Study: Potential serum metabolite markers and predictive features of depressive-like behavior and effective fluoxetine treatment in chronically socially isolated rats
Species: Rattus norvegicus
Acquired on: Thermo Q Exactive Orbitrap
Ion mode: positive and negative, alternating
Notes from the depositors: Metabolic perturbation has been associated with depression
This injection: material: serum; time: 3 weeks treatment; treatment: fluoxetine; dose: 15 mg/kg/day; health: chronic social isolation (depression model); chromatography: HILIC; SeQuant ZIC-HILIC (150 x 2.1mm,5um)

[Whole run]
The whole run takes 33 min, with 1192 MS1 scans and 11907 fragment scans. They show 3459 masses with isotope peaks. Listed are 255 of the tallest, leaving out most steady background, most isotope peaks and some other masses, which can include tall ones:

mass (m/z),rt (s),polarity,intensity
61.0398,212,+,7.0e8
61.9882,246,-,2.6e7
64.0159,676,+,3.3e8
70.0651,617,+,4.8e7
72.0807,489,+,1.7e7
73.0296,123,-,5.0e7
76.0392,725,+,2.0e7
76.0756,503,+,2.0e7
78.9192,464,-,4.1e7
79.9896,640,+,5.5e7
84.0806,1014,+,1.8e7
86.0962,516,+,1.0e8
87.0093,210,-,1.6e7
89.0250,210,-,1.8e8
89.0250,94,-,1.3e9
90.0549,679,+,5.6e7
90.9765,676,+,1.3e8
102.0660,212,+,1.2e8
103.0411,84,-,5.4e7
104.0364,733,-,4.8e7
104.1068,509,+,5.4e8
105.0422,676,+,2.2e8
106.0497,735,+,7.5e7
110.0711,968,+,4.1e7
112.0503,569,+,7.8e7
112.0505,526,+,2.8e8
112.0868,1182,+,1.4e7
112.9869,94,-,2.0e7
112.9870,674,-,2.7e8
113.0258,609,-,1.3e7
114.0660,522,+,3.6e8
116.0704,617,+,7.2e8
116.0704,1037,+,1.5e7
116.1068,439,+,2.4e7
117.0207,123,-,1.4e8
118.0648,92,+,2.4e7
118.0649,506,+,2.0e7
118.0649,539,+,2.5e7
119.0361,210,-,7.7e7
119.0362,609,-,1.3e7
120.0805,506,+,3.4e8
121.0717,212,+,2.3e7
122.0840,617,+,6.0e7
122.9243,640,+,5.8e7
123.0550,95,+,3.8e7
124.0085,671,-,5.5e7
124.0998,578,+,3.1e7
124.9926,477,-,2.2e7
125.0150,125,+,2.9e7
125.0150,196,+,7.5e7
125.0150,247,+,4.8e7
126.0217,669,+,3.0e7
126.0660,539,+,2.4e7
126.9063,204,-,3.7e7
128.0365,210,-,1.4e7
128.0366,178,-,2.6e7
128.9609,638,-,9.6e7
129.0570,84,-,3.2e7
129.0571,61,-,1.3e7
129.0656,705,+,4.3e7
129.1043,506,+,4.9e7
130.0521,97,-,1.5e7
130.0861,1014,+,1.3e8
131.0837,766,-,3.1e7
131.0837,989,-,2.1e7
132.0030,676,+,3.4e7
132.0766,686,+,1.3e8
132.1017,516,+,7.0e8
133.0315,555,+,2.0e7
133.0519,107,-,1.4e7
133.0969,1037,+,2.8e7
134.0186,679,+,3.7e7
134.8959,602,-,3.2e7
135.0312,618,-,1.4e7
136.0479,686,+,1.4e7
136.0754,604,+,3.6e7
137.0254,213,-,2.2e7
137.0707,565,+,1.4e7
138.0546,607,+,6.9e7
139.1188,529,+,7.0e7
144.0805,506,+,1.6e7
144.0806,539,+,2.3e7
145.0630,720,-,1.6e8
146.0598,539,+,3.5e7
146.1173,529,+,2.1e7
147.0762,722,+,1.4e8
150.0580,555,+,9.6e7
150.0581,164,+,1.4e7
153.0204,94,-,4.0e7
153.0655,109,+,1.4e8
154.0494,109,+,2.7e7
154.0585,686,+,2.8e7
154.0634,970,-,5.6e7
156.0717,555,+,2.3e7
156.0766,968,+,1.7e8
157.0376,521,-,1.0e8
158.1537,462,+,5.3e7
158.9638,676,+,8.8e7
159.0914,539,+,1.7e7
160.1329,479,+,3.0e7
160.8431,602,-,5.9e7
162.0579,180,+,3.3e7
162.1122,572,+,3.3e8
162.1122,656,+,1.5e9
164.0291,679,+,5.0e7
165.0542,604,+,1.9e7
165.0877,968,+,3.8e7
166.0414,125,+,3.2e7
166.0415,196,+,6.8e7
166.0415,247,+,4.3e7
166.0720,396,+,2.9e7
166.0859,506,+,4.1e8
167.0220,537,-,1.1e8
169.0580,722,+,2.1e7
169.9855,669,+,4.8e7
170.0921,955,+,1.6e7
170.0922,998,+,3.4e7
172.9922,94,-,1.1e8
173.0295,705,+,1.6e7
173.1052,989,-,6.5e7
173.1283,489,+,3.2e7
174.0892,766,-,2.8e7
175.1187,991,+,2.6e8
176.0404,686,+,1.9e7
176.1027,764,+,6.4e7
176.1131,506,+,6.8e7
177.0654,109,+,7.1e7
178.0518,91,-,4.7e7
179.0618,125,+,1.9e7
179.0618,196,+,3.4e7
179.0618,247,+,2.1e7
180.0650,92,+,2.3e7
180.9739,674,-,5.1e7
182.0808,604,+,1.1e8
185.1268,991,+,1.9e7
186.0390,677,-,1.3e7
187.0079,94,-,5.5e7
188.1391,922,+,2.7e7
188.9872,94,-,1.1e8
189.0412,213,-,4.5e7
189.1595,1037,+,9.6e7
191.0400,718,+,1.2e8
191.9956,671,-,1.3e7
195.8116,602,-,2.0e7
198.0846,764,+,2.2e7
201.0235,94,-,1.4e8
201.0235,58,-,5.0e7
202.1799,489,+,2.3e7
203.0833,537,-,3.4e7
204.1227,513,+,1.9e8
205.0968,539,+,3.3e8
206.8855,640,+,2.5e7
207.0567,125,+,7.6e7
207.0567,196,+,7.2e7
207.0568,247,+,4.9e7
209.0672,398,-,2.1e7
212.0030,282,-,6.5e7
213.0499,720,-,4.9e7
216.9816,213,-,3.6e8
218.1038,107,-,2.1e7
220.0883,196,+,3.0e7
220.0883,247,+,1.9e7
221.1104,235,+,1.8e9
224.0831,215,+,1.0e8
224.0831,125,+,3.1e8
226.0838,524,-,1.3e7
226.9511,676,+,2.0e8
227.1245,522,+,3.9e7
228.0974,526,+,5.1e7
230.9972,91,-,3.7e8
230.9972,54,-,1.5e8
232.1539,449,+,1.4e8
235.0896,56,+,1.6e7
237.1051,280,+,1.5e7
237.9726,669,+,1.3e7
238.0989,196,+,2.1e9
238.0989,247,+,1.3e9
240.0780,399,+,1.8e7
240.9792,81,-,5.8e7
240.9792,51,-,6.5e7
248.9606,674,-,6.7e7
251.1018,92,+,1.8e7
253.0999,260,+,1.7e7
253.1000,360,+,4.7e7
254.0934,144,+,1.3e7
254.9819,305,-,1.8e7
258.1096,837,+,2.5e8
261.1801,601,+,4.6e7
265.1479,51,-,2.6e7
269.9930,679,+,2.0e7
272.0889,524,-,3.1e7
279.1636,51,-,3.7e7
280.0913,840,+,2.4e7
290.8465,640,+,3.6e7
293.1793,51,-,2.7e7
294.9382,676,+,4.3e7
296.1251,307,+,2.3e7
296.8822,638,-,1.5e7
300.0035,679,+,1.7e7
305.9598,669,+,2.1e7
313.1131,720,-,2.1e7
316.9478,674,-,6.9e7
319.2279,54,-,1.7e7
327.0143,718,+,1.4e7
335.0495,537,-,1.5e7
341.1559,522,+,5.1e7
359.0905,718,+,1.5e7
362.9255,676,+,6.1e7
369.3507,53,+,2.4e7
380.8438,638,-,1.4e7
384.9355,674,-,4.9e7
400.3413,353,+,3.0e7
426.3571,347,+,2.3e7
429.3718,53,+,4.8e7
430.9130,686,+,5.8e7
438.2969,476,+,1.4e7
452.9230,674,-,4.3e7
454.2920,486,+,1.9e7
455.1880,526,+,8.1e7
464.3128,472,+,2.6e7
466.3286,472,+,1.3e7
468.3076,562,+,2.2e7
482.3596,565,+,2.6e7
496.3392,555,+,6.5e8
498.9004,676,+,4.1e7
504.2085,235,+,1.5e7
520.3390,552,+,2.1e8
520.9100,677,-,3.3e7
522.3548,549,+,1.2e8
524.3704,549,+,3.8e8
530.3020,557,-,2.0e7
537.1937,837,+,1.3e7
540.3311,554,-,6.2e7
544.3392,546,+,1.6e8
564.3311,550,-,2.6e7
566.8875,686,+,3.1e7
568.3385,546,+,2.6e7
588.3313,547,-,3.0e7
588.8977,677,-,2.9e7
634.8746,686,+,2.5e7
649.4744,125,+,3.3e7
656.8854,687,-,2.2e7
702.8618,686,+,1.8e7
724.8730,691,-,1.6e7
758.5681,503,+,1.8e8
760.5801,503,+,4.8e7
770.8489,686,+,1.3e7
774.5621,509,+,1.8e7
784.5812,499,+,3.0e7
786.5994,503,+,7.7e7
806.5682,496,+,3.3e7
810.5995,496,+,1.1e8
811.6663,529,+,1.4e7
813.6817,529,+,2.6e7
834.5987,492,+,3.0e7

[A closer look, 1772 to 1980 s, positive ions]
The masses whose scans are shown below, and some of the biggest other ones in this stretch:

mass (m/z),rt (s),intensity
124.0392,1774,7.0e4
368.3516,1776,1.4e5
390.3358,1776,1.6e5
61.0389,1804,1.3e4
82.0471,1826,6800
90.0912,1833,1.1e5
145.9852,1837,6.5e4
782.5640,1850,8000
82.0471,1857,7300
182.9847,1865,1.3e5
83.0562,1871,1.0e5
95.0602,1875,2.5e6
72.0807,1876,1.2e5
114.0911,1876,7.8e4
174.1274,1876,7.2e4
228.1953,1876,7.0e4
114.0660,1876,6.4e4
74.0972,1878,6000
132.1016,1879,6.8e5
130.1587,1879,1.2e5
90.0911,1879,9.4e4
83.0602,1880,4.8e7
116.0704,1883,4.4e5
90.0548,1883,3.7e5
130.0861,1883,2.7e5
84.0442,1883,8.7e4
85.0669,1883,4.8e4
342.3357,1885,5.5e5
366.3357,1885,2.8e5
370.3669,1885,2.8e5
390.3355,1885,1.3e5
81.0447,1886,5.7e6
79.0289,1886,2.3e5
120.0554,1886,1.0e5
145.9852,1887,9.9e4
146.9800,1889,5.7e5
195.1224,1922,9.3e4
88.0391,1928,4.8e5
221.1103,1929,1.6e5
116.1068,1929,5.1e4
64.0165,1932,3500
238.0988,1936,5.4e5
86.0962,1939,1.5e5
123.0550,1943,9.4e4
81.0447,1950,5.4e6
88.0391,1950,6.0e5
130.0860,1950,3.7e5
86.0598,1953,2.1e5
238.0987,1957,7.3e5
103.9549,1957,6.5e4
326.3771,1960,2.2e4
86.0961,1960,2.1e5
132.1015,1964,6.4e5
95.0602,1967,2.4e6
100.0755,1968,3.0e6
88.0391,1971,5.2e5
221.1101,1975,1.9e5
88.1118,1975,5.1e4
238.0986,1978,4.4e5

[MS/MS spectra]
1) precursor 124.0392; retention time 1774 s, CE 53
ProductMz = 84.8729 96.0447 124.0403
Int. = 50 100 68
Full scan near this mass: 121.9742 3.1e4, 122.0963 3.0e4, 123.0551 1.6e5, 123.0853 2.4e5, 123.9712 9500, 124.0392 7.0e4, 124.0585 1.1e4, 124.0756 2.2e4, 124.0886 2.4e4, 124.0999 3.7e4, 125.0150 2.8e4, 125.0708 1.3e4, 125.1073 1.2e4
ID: Likely nicotinic acid, O=C(O)c1cccnc1 (C6H5NO2, [M+H]+). Likely class: Pyridines and derivatives. A better scan would help confirm this. The spectrum may be mixed.
Peaks: 124.0403 precursor | 96.0447 C5H6NO+ (CO lost)
Chance of each structure for C6H5NO2 [M+H]+: nicotinic acid, O=C(O)c1cccnc1 (0.71) | Isonicotinic acid, O=C(O)c1ccncc1 (0.09) | none of these (0.20)

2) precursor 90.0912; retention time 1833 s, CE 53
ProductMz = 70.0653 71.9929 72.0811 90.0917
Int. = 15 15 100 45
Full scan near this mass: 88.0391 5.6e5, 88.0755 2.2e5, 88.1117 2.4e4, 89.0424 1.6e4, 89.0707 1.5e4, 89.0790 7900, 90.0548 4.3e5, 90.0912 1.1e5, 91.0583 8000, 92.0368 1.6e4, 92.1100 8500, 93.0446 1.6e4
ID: Ion C4H12NO+, likely [M+H]+ of C4H11NO; structure open.
Peaks: 90.0917 precursor | 72.0811 C4H10N+ (H2O lost)
Chance of each structure for C4H11NO [M+H]+: Dimethylethanolamine, CN(C)CCO (0.41) | 2-(ethylamino)ethanol, CCNCCO (0.10) | propan-2-yloxymethanamine, CC(C)OCN (0.04) | none of these (0.45)

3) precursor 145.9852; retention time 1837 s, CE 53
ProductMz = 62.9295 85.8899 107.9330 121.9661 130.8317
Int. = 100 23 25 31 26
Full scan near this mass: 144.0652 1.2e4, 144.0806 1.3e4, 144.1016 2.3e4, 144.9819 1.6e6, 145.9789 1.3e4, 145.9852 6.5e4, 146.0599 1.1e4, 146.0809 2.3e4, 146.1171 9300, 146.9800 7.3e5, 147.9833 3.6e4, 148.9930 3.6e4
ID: Reads as inorganic or metal-containing ion.

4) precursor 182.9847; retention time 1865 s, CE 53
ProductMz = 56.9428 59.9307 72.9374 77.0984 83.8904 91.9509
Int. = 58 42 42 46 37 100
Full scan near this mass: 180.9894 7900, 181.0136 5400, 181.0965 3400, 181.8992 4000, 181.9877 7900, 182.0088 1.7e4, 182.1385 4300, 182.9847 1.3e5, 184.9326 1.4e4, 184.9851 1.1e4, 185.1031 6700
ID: Reads as inorganic or metal-containing ion.

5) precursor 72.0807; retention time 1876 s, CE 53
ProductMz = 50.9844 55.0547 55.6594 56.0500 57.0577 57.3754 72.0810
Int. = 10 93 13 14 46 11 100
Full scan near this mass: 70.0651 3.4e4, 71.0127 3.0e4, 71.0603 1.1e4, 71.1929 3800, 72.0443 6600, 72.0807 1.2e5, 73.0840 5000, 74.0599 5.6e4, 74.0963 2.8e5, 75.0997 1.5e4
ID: Ion C4H10N+, likely [M+H]+ of C4H9N; structure open.
Peaks: 72.0810 precursor | 56.0500 C3H6N+ (CH4 lost) | 55.0547 C4H7+ (NH3 lost)

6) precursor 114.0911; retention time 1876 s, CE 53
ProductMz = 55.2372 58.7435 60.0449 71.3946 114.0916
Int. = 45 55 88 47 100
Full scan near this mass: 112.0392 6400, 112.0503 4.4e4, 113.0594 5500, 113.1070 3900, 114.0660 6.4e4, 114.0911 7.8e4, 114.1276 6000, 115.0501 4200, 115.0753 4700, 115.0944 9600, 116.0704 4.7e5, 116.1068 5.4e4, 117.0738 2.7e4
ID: Tentative composition C6H12NO+. A better scan would help confirm this.

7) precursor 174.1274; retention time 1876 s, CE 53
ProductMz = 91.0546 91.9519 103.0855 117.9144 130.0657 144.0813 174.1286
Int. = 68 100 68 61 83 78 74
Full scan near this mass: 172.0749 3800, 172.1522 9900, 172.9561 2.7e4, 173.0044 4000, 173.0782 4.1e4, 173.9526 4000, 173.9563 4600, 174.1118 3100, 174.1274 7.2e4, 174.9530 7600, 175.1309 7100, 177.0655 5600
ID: Ion formula C12H16N+; adduct and structure open.

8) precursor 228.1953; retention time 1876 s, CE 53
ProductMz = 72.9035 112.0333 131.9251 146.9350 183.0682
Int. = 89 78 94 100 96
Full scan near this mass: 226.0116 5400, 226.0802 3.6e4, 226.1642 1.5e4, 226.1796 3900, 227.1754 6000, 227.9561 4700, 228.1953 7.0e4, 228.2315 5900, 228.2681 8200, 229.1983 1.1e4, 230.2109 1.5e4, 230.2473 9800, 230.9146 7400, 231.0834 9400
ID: Tentative composition C13H26NO2+. Some main peaks are unassigned, so the spectrum may be mixed.

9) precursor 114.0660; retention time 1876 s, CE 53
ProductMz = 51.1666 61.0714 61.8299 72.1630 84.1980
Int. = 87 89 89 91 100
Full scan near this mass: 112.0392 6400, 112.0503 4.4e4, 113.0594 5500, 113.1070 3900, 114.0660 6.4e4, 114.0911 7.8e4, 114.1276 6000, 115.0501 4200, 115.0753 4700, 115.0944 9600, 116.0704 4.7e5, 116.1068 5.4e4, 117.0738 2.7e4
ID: Ion formula C4H8N3O+; adduct and structure open. A better scan would help confirm this. Some main peaks are unassigned, so the spectrum may be mixed. The spectrum may be mixed.

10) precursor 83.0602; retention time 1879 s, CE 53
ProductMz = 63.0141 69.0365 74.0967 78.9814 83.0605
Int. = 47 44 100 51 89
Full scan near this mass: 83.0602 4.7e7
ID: Tentative composition C4H7N2+. Some main peaks are unassigned, so the spectrum may be mixed.

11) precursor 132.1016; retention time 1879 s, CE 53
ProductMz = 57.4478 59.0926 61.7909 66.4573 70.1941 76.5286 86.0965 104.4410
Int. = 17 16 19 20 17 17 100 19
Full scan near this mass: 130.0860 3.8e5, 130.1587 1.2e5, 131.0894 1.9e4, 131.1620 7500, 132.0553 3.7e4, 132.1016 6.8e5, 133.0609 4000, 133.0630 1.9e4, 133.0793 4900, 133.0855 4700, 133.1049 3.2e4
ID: Ion formula C6H14NO2+; adduct and structure open. A better scan would help confirm this. Some main peaks are unassigned, so the spectrum may be mixed.

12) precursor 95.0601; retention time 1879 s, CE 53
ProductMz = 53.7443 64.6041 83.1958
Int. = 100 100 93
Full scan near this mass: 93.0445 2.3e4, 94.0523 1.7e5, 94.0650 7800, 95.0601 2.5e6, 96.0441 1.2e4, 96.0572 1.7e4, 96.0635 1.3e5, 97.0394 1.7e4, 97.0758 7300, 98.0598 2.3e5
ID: Ion formula C5H7N2+; adduct and structure open. A better scan would help confirm this. Some main peaks are unassigned, so the spectrum may be mixed.

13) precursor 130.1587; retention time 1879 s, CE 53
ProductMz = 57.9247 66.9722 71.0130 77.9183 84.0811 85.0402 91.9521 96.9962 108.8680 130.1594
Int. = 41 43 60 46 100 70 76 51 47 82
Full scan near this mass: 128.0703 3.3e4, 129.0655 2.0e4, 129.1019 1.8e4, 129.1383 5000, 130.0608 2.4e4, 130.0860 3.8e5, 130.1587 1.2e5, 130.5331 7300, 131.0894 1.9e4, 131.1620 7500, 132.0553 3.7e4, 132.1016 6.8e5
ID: Tentative composition C8H20N+. Some main peaks are unassigned, so the spectrum may be mixed. The spectrum may be mixed.

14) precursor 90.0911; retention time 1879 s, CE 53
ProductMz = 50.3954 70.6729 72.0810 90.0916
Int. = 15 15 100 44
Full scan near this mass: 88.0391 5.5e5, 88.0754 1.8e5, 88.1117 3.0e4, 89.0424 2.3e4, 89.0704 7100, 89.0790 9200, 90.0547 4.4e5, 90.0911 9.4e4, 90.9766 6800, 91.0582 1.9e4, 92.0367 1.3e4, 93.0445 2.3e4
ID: Ion C4H12NO+, likely [M+H]+ of C4H11NO; structure open. A better scan would help confirm this. The spectrum may be mixed.
Peaks: 90.0916 precursor | 72.0810 C4H10N+ (H2O lost)
Chance of each structure for C4H11NO [M+H]+: Dimethylethanolamine, CN(C)CCO (0.19) | 2-(ethylamino)ethanol, CCNCCO (0.03) | none of these (0.78)

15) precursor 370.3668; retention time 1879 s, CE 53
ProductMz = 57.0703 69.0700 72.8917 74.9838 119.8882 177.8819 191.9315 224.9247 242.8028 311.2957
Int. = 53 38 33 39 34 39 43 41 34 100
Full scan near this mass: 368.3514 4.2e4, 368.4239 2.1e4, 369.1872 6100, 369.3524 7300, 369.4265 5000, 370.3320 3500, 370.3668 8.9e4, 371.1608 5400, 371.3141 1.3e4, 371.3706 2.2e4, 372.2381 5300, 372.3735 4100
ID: Tentative composition C23H48NO2+. Some main peaks are unassigned, so the spectrum may be mixed.

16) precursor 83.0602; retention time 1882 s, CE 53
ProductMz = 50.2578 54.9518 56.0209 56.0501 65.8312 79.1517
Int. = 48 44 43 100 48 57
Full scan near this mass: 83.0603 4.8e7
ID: Ion C4H7N2+, likely [M+H]+ of C4H6N2; structure open. Some main peaks are unassigned, so the spectrum may be mixed.

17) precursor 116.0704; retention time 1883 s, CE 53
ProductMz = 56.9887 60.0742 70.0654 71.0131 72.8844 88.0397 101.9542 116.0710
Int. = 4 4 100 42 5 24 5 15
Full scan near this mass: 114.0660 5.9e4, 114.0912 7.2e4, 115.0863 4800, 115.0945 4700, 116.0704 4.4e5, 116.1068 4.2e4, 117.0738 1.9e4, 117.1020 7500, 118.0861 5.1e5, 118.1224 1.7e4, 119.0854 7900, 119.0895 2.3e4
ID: Tentatively Proline, O=C(O)C1CCCN1 (C5H9NO2, [M+H]+).
Peaks: 116.0710 precursor | 88.0397 C3H6NO2+ (C2H4 lost) | 71.0131 C3H3O2+ (C2H7N lost) | 70.0654 C4H8N+ (CH2O2 lost)
Chance of each structure for C5H9NO2 [M+H]+: Proline, O=C(O)C1CCCN1 (0.59) | none of these (0.41)

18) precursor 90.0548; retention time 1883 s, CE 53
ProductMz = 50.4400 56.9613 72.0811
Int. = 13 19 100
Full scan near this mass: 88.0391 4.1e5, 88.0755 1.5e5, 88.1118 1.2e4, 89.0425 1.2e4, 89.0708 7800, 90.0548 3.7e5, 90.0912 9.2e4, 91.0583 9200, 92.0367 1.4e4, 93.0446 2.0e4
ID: Ion formula C3H8NO2+; adduct and structure open. Some main peaks are unassigned, so the spectrum may be mixed.

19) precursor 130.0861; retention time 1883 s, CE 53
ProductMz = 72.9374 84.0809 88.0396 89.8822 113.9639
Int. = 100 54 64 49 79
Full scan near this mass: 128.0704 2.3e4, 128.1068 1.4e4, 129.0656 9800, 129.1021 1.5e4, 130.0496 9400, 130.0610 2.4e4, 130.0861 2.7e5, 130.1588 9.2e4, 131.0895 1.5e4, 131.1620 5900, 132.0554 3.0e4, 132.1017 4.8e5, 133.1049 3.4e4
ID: Ion C6H12NO2+, likely [M+H]+ of C6H11NO2; structure open.

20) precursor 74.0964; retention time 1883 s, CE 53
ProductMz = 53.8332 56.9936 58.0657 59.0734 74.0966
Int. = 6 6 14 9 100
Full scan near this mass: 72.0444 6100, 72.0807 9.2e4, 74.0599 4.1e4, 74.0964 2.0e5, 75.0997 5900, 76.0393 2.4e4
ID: Ion formula C4H12N+; adduct and structure open. Likely class: Organonitrogen compounds.
Peaks: 74.0966 precursor | 58.0657 C3H8N+ (CH4 lost)

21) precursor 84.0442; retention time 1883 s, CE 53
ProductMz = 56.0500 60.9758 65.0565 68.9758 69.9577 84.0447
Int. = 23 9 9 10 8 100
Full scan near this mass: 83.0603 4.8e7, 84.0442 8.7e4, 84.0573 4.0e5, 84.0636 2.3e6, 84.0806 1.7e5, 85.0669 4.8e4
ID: Ion C4H6NO+, likely [M+H]+ of C4H5NO; structure open. The spectrum may be mixed.

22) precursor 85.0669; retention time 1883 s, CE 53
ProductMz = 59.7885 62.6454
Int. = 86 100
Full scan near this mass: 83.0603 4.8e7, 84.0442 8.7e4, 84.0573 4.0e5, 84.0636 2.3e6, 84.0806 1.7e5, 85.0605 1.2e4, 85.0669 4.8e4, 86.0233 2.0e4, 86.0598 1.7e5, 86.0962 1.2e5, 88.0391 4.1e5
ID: Tentative composition C4H7N2+. What was isolated is the M+2 isotope of that ion.

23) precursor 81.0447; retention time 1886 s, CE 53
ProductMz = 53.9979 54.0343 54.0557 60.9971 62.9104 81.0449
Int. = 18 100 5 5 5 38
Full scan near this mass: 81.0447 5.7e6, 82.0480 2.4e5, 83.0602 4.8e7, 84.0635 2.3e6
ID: Ion C4H5N2+, likely [M+H]+ of C4H4N2; structure open.
Peaks: 81.0449 precursor | 54.0343 C3H4N+ (HCN lost)
Chance of each structure for C4H4N2 [M+H]+: Pyrimidine, c1cncnc1 (0.37) | Pyrazine, c1cnccn1 (0.18) | Pyridazine, c1ccnnc1 (0.06) | none of these (0.39)

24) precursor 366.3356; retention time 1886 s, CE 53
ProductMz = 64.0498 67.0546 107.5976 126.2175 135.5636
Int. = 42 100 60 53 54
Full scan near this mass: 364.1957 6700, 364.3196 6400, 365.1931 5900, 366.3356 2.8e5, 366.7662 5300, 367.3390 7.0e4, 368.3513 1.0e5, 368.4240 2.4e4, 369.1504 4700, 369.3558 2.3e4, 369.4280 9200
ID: Tentative composition C23H44NO2+. A better scan would help confirm this. Some main peaks are unassigned, so the spectrum may be mixed.

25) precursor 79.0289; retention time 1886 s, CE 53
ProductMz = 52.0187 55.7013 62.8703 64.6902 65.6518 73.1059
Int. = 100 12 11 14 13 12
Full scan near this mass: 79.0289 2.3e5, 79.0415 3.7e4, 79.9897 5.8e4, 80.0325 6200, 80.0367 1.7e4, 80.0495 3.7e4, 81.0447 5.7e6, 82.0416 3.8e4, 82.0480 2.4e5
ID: Ion C4H3N2+, likely [M+H]+ of C4H2N2; structure open.
Peaks: 52.0187 C3H2N+ (HCN lost)
Chance of each structure for C4H2N2 [M+H]+: fumaronitrile, N#CC=CC#N (0.25) | 2-methylidenepropanedinitrile, C=C(C#N)C#N (0.05) | none of these (0.70)

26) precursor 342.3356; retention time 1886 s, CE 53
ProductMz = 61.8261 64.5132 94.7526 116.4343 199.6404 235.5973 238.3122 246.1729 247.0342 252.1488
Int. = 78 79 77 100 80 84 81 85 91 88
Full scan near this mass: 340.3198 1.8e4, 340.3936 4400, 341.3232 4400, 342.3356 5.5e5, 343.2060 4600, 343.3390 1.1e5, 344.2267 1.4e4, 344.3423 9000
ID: Ion formula C21H44NO2+; adduct and structure open. A better scan would help confirm this. Some main peaks are unassigned, so the spectrum may be mixed.

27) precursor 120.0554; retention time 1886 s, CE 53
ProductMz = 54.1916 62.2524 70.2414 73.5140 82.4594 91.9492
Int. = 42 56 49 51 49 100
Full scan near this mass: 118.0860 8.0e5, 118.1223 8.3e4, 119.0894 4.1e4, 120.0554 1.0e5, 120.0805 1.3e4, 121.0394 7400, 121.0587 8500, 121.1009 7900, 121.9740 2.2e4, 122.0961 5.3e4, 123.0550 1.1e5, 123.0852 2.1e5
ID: Ion formula C6H6N3+; adduct and structure open. This ion alone may not settle the call. Some main peaks are unassigned, so the spectrum may be mixed.

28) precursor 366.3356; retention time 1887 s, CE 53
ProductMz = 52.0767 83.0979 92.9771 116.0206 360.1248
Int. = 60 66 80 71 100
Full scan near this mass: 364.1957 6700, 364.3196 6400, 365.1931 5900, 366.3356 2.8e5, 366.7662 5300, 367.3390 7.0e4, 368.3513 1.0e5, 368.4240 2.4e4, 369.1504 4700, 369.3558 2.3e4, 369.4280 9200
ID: Tentative composition C23H44NO2+. A better scan would help confirm this. Some main peaks are unassigned, so the spectrum may be mixed.

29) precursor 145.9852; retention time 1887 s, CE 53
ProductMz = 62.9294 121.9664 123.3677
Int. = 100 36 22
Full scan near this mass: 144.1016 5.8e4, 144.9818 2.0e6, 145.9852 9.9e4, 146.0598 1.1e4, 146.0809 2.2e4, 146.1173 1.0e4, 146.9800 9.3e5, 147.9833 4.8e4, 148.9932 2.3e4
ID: Reads as inorganic or metal-containing ion. A better scan would help confirm this.

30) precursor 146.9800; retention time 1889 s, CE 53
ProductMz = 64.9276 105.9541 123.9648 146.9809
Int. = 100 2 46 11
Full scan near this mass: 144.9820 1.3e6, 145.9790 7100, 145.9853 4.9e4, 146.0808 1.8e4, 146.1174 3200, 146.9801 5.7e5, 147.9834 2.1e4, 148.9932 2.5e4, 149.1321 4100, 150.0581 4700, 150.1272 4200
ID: Reads as inorganic or metal-containing ion.

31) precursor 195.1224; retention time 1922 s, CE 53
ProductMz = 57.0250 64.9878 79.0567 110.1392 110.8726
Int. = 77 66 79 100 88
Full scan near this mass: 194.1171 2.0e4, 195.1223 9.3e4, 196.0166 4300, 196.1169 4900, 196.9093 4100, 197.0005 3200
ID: Tentative composition C8H19O5+. Some main peaks are unassigned, so the spectrum may be mixed.

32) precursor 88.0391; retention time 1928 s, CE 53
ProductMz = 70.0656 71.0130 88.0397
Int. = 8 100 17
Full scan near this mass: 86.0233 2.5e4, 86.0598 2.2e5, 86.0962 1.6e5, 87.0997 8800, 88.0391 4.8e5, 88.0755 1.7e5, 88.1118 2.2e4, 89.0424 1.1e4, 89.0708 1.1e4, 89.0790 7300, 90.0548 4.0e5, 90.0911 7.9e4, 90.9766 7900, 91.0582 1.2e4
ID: Ion formula C3H6NO2+; adduct and structure open.
Peaks: 88.0397 precursor | 71.0130 C3H3O2+ (NH3 lost)

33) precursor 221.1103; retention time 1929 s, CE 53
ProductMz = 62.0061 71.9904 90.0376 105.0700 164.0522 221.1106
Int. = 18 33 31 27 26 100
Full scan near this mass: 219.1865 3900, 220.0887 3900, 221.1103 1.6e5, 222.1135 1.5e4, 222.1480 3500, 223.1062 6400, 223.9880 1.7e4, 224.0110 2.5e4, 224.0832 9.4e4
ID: [M+H]+ of C12H16N2S: Xylazine, Cc1cccc(C)c1NC1=NCCCS1, or an isomer much like it. Likely class: Benzene and substituted derivatives.
Peaks: 221.1106 precursor | 105.0700 C8H9+ | 90.0376 C3H8NS+ | 71.9904 C2H2NS+ | 62.0061 CH4NS+
Chance of each structure for C12H16N2S [M+H]+: Xylazine, Cc1cccc(C)c1NC1=NCCCS1 (0.49) | none of these (0.51)

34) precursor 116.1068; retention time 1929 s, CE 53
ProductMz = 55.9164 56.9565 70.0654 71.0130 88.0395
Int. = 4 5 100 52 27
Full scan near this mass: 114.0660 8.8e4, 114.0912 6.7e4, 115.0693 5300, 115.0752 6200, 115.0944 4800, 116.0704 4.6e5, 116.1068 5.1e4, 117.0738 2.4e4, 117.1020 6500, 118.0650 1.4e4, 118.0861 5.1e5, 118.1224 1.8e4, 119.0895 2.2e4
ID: Ion formula C6H14NO+; adduct and structure open.
Peaks: 70.0654 C4H8N+ (C2H6O lost)

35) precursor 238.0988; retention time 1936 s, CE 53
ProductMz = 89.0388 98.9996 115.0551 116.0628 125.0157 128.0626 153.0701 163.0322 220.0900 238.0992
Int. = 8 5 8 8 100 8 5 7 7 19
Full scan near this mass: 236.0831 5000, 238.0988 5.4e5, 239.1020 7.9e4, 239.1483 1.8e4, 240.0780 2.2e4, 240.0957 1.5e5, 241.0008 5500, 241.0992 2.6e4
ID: Ion formula C13H17ClNO+; adduct and structure open. Likely class: Benzene and substituted derivatives.
Peaks: 238.0992 precursor | 220.0900 C13H15ClN+ (H2O lost) | 163.0322 C10H8Cl+ (C3H9NO lost) | 125.0157 C7H6Cl+ | 115.0551 C9H7+ | 98.9996 C5H4Cl+ | 89.0388 C7H5+

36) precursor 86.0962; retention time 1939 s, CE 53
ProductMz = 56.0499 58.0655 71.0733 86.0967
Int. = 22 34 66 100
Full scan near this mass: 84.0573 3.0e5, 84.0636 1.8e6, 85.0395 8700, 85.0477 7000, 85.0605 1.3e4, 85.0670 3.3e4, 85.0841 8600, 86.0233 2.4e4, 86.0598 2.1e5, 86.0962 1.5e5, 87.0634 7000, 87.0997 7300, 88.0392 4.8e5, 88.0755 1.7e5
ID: Ion formula C5H12N+; adduct and structure open. Likely class: Organonitrogen compounds.
Peaks: 86.0967 precursor | 58.0655 C3H8N+ (C2H4 lost) | 56.0499 C3H6N+ (C2H6 lost)

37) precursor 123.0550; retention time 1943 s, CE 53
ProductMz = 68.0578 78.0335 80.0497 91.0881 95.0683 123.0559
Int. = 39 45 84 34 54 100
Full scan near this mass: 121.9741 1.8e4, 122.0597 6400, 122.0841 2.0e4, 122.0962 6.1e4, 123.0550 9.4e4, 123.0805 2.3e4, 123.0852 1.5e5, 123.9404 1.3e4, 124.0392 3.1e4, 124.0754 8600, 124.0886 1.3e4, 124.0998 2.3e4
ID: Ion C6H7N2O+, likely [M+H]+ of C6H6N2O; structure open. Likely class: Pyridines and derivatives.
Peaks: 123.0559 precursor | 80.0497 C5H6N+ (HNCO lost) | 78.0335 C5H4N+ (CH3NO lost)
Chance of each structure for C6H6N2O [M+H]+: Nicotinamide, NC(=O)c1cccnc1 (0.48) | Isonicotinamide, NC(=O)c1ccncc1 (0.10) | none of these (0.42)

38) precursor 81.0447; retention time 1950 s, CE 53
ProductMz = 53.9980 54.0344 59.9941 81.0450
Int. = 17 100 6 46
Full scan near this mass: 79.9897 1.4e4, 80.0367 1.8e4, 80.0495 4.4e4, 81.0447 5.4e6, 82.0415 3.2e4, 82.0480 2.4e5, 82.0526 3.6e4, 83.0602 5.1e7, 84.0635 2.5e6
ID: Ion formula C4H5N2+; adduct and structure open.
Peaks: 81.0450 precursor | 54.0344 C3H4N+ (HCN lost)
Chance of each structure for C4H4N2 [M+H]+: Pyrimidine, c1cncnc1 (0.14) | Pyrazine, c1cnccn1 (0.08) | Pyridazine, c1ccnnc1 (0.03) | none of these (0.75)

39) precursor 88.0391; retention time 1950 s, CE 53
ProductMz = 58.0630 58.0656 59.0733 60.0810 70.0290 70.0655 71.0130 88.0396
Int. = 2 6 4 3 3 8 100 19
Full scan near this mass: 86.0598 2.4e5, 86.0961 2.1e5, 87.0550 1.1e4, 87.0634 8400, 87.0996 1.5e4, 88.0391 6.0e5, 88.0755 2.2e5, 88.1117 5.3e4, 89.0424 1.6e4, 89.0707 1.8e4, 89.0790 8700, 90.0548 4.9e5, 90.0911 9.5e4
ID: Ion formula C3H6NO2+; adduct and structure open.
Peaks: 88.0396 precursor | 71.0130 C3H3O2+ (NH3 lost)

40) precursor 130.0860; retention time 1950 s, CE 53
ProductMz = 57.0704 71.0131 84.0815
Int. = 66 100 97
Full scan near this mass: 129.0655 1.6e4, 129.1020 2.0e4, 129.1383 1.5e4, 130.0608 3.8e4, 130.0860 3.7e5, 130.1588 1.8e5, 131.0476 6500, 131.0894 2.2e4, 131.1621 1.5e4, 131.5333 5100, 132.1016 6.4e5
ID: Ion formula C6H12NO2+; adduct and structure open.
Peaks: 84.0815 C5H10N+ (CH2O2 lost) | 71.0131 C3H3O2+ (C3H9N lost) | 57.0704 C4H9+ (C2H3NO2 lost)
Chance of each structure for C6H11NO2 [M+H]+: Pipecolic acid, O=C(O)C1CCCCN1 (0.10) | none of these (0.90)

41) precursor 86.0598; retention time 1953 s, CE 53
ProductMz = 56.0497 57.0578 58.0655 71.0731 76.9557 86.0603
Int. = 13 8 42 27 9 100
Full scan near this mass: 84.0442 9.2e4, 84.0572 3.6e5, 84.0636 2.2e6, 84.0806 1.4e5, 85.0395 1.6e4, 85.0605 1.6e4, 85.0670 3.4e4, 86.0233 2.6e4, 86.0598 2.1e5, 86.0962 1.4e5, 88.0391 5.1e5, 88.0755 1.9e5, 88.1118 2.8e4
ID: Ion C4H8NO+, likely [M+H]+ of C4H7NO; structure open.
Peaks: 86.0603 precursor | 58.0655 C3H8N+ (CO lost) | 56.0497 C3H6N+ (CH2O lost)

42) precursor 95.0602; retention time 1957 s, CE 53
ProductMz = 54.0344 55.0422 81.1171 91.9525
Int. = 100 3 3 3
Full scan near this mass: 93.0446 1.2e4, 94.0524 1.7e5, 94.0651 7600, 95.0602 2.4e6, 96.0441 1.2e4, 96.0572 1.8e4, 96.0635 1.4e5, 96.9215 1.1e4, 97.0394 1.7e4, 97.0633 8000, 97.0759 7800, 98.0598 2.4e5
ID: Ion formula C5H7N2+; adduct and structure open.
Peaks: 54.0344 C3H4N+ (C2H3N lost)

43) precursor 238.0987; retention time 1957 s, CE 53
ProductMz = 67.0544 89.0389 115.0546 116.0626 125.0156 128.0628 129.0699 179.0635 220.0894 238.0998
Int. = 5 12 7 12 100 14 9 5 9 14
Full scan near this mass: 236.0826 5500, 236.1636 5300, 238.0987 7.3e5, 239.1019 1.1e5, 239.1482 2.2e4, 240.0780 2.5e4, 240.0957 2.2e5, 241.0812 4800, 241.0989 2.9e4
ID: Level 3: C13H16ClNO | [M+H]+ | Ketamine or isomer | CNC1(c2ccccc2Cl)CCCCC1=O. Belongs to Benzenoids / Benzene and substituted derivatives.
Peaks: 238.0998 precursor | 129.0699 C10H9+ | 128.0628 C10H8+• | 125.0156 C7H6Cl+ | 116.0626 C9H8+• | 115.0546 C9H7+ | 89.0389 C7H5+ | 67.0544 C5H7+

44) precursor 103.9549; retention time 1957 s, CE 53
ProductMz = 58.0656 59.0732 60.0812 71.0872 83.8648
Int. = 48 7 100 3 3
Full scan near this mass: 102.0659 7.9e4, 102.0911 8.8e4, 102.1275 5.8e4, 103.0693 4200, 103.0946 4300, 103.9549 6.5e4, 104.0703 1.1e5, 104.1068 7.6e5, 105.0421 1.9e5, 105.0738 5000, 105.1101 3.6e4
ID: Unassigned. The spectrum may be mixed.

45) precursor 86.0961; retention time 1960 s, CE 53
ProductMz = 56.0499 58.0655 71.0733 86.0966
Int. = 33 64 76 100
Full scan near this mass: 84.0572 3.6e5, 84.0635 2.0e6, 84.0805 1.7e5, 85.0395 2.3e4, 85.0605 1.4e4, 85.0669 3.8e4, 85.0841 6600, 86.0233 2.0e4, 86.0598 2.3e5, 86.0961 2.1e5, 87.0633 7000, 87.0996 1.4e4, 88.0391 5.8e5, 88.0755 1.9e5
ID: Ion formula C5H12N+; adduct and structure open.
Peaks: 86.0966 precursor | 58.0655 C3H8N+ (C2H4 lost) | 56.0499 C3H6N+ (C2H6 lost)

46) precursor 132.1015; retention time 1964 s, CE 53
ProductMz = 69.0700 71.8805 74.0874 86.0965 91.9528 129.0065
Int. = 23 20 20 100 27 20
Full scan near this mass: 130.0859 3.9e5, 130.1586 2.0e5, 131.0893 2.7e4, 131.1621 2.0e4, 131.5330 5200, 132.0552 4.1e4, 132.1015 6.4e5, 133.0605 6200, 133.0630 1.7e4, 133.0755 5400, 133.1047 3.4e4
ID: Ion C6H14NO2+, likely [M+H]+ of C6H13NO2; structure open. Likely class: Carboxylic acids and derivatives.
Peaks: 86.0965 C5H12N+ (CH2O2 lost) | 69.0700 C5H9+ (CH5NO2 lost)
Chance of each structure for C6H13NO2 [M+H]+: Isoleucine, CCC(C)C(N)C(=O)O (0.08) | Leucine, CC(C)CC(N)C(=O)O (0.08) | Norleucine, CCCCC(N)C(=O)O (0.07) | none of these (0.77)

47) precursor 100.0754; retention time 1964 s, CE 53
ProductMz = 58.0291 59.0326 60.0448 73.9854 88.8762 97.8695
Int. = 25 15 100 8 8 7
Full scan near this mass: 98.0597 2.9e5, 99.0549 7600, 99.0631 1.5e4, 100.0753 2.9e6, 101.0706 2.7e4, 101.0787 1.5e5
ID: Ion formula C5H10NO+; adduct and structure open.
Peaks: 60.0448 C2H6NO+ (C3H4 lost) | 58.0291 C2H4NO+ (C3H6 lost)

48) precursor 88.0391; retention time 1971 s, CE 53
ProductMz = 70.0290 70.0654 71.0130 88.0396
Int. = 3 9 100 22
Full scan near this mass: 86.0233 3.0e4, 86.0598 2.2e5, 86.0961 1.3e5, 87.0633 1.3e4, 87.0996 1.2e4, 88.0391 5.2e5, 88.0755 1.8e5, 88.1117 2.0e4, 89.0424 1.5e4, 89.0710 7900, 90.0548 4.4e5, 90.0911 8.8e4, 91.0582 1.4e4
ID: Ion formula C3H6NO2+; adduct and structure open.
Peaks: 88.0396 precursor | 71.0130 C3H3O2+ (NH3 lost)

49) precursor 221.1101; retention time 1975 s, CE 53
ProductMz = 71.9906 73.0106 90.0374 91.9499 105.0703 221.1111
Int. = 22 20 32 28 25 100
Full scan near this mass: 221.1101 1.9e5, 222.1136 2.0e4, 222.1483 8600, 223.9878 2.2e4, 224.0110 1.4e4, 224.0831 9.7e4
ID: Xylazine, Cc1cccc(C)c1NC1=NCCCS1; C12H16N2S, [M+H]+. No standard was run. Likely class: Benzene and substituted derivatives.
Peaks: 221.1111 precursor | 105.0703 C8H9+ from *c1c(C)cccc1C | 90.0374 C3H8NS+ | 73.0106 C3H5S+ | 71.9906 C2H2NS+
Chance of each structure for C12H16N2S [M+H]+: Xylazine, Cc1cccc(C)c1NC1=NCCCS1 (0.93) | none of these (0.07)

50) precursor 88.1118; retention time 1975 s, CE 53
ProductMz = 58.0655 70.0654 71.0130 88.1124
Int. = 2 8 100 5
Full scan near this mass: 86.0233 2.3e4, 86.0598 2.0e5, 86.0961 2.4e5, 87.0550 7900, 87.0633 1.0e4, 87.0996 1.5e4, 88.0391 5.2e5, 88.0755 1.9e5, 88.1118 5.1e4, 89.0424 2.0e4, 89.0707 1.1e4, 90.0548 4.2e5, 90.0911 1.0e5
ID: Tentative composition C5H14N+. Some main peaks are unassigned, so the spectrum may be mixed. The spectrum may be mixed.

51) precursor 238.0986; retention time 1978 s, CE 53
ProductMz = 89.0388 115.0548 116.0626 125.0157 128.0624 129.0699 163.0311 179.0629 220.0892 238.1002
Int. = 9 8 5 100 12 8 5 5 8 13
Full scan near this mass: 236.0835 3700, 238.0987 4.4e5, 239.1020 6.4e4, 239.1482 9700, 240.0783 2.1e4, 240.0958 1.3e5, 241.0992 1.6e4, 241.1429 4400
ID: Tentative: Ketamine (C13H16ClNO, [M+H]+), CNC1(c2ccccc2Cl)CCCCC1=O, or a close isomer. Belongs to Benzenoids / Benzene and substituted derivatives.
Peaks: 238.1002 precursor | 163.0311 C10H8Cl+ (C3H9NO lost) | 129.0699 C10H9+ | 128.0624 C10H8+• | 125.0157 C7H6Cl+ | 115.0548 C9H7+ | 89.0388 C7H5+

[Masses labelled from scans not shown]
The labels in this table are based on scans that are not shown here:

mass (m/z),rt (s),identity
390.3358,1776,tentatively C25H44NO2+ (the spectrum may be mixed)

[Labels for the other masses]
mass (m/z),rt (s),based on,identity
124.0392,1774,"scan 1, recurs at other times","likely nicotinic acid, C6H5NO2 [M+H]+ (the spectrum may be mixed) (perhaps background, or a peak's tail)"
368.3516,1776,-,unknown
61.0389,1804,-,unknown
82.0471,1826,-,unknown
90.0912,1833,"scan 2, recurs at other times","probably C4H11NO [M+H]+ (perhaps background, or a peak's tail)"
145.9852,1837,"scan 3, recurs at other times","probably an inorganic or metal-containing ion (perhaps background, or a peak's tail)"
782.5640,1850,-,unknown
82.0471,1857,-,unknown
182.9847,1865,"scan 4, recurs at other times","probably an inorganic or metal-containing ion (perhaps background, or a peak's tail)"
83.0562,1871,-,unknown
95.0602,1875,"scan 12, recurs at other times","probably C5H7N2+ (the spectrum may be mixed) (perhaps background, or a peak's tail)"
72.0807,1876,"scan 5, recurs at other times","probably C4H9N [M+H]+ (perhaps background, or a peak's tail)"
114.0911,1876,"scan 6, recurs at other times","tentatively C6H12NO+ (perhaps background, or a peak's tail)"
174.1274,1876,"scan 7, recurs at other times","probably C12H16N+ (perhaps background, or a peak's tail)"
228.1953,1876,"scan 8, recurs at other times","tentatively C13H26NO2+ (the spectrum may be mixed) (perhaps background, or a peak's tail)"
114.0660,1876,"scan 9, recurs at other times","probably C4H8N3O+ (the spectrum may be mixed) (perhaps background, or a peak's tail)"
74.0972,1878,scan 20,C4H12N+
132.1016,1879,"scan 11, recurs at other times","probably C6H14NO2+ (the spectrum may be mixed) (perhaps background, or a peak's tail)"
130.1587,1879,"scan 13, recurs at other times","tentatively C8H20N+ (the spectrum may be mixed) (perhaps background, or a peak's tail)"
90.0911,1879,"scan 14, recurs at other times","probably C4H11NO [M+H]+ (the spectrum may be mixed) (perhaps background, or a peak's tail)"
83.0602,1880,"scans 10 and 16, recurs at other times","probably C4H6N2 [M+H]+ (the spectrum may be mixed) (perhaps background, or a peak's tail)"
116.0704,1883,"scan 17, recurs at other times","tentatively Proline, C5H9NO2 [M+H]+ (perhaps background, or a peak's tail)"
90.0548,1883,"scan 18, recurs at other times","probably C3H8NO2+ (the spectrum may be mixed) (perhaps background, or a peak's tail)"
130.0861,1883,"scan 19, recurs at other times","probably C6H11NO2 [M+H]+ (perhaps background, or a peak's tail)"
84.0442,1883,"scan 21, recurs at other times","probably C4H5NO [M+H]+ (the spectrum may be mixed) (perhaps background, or a peak's tail)"
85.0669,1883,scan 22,perhaps an isotope peak of C4H7N2+
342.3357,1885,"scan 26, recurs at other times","probably C21H44NO2+ (the spectrum may be mixed) (perhaps background, or a peak's tail)"
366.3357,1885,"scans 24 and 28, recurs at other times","tentatively C23H44NO2+ (the spectrum may be mixed) (perhaps background, or a peak's tail)"
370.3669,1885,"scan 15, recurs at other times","tentatively C23H48NO2+ (the spectrum may be mixed) (perhaps background, or a peak's tail)"
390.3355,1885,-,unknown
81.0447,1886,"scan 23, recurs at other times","probably C4H4N2 [M+H]+ (perhaps background, or a peak's tail)"
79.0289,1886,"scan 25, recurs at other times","probably C4H2N2 [M+H]+ (perhaps background, or a peak's tail)"
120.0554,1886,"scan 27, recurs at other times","probably C6H6N3+ (the spectrum may be mixed) (perhaps background, or a peak's tail)"
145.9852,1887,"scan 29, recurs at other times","probably an inorganic or metal-containing ion (perhaps background, or a peak's tail)"
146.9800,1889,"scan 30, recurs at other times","probably an inorganic or metal-containing ion (perhaps background, or a peak's tail)"
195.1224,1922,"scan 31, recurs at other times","tentatively C8H19O5+ (the spectrum may be mixed) (perhaps background, or a peak's tail)"
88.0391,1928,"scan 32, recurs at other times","C3H6NO2+ (perhaps background, or a peak's tail)"
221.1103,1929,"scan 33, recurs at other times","Xylazine or an isomer, C12H16N2S [M+H]+ (perhaps background, or a peak's tail)"
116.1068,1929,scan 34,C6H14NO+
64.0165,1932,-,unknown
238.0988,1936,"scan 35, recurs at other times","C13H17ClNO+ (perhaps background, or a peak's tail)"
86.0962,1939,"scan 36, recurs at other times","C5H12N+ (perhaps background, or a peak's tail)"
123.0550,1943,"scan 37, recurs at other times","probably C6H6N2O [M+H]+ (perhaps background, or a peak's tail)"
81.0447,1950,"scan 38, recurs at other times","C4H5N2+ (perhaps background, or a peak's tail)"
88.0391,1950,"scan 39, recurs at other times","C3H6NO2+ (perhaps background, or a peak's tail)"
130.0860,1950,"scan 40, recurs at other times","C6H12NO2+ (perhaps background, or a peak's tail)"
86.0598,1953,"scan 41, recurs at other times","probably C4H7NO [M+H]+ (perhaps background, or a peak's tail)"
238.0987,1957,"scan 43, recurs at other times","tentatively Ketamine or an isomer, C13H16ClNO [M+H]+ (perhaps background, or a peak's tail)"
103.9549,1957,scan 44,unknown
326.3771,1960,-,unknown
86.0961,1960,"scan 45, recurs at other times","C5H12N+ (perhaps background, or a peak's tail)"
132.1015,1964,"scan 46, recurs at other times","probably C6H13NO2 [M+H]+ (perhaps background, or a peak's tail)"
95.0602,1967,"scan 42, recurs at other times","C5H7N2+ (perhaps background, or a peak's tail)"
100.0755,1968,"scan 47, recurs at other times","C5H10NO+ (perhaps background, or a peak's tail)"
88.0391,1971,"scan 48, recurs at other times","C3H6NO2+ (perhaps background, or a peak's tail)"
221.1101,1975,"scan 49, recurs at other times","Xylazine, C12H16N2S [M+H]+ (perhaps background, or a peak's tail)"
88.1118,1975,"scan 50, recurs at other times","tentatively C5H14N+ (the spectrum may be mixed) (perhaps background, or a peak's tail)"
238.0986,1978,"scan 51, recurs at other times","tentatively Ketamine or an isomer, C13H16ClNO [M+H]+ (perhaps background, or a peak's tail)"